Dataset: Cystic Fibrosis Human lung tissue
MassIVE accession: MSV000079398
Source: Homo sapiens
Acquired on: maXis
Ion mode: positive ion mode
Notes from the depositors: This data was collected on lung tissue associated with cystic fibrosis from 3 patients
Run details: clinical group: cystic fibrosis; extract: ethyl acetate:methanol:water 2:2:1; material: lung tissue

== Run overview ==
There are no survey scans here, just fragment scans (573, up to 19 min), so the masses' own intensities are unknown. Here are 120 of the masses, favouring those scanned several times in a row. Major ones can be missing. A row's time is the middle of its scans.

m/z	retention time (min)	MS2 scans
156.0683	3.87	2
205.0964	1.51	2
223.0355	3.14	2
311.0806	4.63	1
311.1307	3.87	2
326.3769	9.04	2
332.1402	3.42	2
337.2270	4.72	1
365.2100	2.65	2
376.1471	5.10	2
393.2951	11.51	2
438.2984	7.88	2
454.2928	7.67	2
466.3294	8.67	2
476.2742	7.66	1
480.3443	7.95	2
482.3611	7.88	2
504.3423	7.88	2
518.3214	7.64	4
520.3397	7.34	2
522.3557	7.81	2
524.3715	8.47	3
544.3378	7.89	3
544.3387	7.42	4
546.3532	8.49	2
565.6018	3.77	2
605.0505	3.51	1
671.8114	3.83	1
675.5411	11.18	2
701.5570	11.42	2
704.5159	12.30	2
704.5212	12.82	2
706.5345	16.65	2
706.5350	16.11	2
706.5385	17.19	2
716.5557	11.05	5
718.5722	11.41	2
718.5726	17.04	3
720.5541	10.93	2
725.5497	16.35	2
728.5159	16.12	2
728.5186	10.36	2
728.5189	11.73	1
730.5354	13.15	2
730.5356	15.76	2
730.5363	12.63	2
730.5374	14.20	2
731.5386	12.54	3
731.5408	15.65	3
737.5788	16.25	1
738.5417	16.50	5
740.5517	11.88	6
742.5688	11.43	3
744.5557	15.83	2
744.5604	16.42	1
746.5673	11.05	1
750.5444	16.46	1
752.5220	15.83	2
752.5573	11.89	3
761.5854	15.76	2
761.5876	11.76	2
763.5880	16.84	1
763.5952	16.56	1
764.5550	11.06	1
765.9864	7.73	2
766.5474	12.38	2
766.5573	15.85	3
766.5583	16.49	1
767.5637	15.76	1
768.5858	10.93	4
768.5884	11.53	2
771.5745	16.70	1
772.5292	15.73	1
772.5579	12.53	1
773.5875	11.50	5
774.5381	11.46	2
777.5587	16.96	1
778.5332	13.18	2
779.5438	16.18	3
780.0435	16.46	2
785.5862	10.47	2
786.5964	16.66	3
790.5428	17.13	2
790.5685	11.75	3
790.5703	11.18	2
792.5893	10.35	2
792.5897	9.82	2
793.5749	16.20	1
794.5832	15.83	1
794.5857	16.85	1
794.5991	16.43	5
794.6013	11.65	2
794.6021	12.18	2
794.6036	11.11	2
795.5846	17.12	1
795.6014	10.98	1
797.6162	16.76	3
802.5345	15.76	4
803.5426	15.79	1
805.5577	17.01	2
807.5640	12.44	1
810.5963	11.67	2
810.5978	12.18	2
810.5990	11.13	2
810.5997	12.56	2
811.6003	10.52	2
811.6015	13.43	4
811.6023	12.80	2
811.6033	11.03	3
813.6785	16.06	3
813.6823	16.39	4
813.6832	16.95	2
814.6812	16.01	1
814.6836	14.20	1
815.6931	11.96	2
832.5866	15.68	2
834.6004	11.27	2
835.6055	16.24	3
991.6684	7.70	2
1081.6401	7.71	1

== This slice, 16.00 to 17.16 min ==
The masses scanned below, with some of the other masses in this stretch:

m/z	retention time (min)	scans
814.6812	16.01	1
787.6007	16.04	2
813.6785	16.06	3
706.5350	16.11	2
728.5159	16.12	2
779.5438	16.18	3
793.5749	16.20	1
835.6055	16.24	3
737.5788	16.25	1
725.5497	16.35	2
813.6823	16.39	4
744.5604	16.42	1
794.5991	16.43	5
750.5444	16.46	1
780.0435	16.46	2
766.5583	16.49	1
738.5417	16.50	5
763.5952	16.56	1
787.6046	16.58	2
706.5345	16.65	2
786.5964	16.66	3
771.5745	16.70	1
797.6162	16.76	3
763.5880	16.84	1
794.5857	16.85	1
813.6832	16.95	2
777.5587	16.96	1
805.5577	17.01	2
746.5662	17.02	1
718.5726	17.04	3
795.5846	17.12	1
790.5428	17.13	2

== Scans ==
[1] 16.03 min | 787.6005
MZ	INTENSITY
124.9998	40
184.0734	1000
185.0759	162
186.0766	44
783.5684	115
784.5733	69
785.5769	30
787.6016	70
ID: The ion is C44H85NO8P+. Likely class: Glycerophospholipids. The selected precursor is its M+1 isotope peak.

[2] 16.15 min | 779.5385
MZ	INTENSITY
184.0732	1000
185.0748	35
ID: Likely the lipid PC 36:6 (C44H76NO8P, [M+H]+). The selected precursor is its M+1 isotope peak.

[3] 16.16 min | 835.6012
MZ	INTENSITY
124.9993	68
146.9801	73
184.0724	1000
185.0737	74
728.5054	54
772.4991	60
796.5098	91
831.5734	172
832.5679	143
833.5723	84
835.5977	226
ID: Tentative composition C48H85NO8P+. The selected precursor is its M+1 isotope peak.

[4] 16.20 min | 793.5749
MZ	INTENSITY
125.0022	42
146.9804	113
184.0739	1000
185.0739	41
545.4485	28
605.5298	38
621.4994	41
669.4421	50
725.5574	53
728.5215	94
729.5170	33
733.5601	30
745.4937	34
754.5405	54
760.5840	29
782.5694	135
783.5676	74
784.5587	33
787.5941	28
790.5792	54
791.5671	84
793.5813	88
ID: A weak lead: PC 34:1;O2, C42H82NO10P, [M+H]+. The selected precursor is its M+1 isotope peak.

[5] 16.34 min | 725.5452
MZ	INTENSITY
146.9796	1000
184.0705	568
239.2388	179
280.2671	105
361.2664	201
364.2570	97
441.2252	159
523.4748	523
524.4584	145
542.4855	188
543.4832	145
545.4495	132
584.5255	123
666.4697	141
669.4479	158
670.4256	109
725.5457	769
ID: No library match. No formula scored well. Losses from the precursor: C3H9N to 666.4697, C2H8NO4P to 584.5255.

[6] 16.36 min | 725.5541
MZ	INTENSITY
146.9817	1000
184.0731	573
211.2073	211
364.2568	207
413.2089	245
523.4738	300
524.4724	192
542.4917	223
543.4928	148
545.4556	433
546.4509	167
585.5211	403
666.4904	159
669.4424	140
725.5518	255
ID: Tentative composition C41H78N2O6P+. A better scan would help confirm this.

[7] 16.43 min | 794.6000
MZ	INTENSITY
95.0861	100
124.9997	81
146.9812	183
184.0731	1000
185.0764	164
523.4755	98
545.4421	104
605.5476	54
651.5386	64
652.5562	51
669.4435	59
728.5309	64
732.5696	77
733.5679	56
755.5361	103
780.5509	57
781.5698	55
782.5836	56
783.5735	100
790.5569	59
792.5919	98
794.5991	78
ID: C46H85NO7P+; most likely C46H84NO7P as [M+H]+. No structure assigned. Likely class: Glycerophospholipids. A better scan would help confirm this.
Annotated peaks:
- 95.0861 C7H11+
- 605.5476 C39H73O4+
- 732.5696 C44H79NO5P+ loss of C2H6O2

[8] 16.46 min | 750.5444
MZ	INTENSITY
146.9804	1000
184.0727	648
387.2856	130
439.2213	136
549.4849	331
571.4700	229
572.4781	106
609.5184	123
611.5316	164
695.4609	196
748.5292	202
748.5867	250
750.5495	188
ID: Tentative composition C43H77NO7P+. A better scan would help confirm this.

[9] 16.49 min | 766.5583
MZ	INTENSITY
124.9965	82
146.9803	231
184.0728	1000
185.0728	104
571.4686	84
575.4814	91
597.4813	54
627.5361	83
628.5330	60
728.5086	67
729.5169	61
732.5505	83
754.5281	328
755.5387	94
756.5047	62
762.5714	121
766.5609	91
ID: A weak lead: PC 32:0;O2, C40H80NO10P, [M+H]+.
Annotated peaks:
- 571.4686 C37H63O4+
- 575.4814 C33H68O5P+
- 597.4813 C32H70O7P+
- 766.5609 C40H81NO10P+ precursor

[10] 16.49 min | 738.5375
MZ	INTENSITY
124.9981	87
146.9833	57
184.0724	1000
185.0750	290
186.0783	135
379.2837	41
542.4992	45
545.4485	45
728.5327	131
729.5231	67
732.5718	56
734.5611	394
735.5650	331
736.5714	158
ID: Tentative composition C42H77NO7P+. Some main peaks are unassigned, so the spectrum may be mixed.

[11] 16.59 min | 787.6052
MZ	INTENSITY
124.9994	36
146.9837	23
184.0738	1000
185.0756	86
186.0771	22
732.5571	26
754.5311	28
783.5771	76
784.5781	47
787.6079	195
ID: The ion is C44H85NO8P+. Likely class: Glycerophospholipids. The selected precursor is its M+1 isotope peak.

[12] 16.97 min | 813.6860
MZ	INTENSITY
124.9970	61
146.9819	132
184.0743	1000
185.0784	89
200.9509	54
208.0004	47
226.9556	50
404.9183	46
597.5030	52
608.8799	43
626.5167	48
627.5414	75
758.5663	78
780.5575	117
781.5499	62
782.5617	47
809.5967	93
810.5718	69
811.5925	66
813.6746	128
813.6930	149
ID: C47H94N2O6P+; most likely C47H93N2O6P as [M+H]+. No structure assigned. Likely class: Sphingolipids.
Annotated peaks:
- 208.0004 C5H7NO6P+
- 597.5030 C36H70O4P+
- 813.6746 C47H94N2O6P+ precursor

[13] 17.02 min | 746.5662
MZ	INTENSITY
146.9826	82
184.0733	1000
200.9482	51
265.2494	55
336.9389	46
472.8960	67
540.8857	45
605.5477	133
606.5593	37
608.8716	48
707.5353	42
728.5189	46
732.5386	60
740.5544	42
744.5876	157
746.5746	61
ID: The ion is C41H81NO8P+. Likely class: Glycerophospholipids.
Annotated peaks:
- 605.5477 C39H73O4+
- 746.5746 C41H81NO8P+ precursor

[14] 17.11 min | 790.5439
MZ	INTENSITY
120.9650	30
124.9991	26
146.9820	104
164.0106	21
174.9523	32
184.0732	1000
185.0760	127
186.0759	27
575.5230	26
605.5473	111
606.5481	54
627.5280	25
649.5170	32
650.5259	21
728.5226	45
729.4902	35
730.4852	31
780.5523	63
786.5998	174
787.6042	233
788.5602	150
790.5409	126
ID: Tentative composition C45H77NO8P+.
Annotated peaks:
- 605.5473 C39H73O4+
- 790.5409 C45H77NO8P+ precursor

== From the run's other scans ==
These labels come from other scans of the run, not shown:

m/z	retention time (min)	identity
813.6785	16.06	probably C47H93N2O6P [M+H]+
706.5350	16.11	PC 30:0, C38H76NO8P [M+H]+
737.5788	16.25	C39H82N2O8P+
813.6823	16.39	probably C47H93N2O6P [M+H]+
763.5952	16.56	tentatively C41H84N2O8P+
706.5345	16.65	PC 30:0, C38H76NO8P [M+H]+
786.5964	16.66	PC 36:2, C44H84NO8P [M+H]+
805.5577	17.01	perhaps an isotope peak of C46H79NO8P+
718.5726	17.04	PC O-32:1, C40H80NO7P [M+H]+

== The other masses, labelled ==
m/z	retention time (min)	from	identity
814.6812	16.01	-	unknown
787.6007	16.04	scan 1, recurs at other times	perhaps an isotope peak of C44H85NO8P+ (perhaps background, or a peak's tail)
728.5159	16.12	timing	probably [M+Na]+ of the molecule that gives 706.5350 (PC 30:0)
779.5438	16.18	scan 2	perhaps an isotope peak of C44H77NO8P+
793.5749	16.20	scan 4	perhaps an isotope peak of C42H83NO10P+
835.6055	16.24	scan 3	perhaps an isotope peak of C48H85NO8P+
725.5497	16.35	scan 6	tentatively C41H78N2O6P+
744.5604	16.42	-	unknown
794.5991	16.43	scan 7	probably C46H84NO7P [M+H]+
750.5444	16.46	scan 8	tentatively C43H77NO7P+
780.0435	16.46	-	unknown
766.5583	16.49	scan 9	tentatively PC 32:0;O2, C40H80NO10P [M+H]+
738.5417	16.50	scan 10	tentatively C42H77NO7P+ (the spectrum may be mixed)
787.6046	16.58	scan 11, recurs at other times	perhaps an isotope peak of C44H85NO8P+ (perhaps background, or a peak's tail)
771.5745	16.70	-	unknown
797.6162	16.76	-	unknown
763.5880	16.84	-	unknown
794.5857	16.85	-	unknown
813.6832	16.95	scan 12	probably C47H93N2O6P [M+H]+
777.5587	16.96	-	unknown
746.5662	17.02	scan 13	C41H81NO8P+
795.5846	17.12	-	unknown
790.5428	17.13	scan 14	tentatively C45H77NO8P+

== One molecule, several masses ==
- At 16.11 min, 2 masses probably come from one molecule, PC 30:0 (C38H76NO8P): 706.5350 [M+H]+ and 728.5159 [M+Na]+.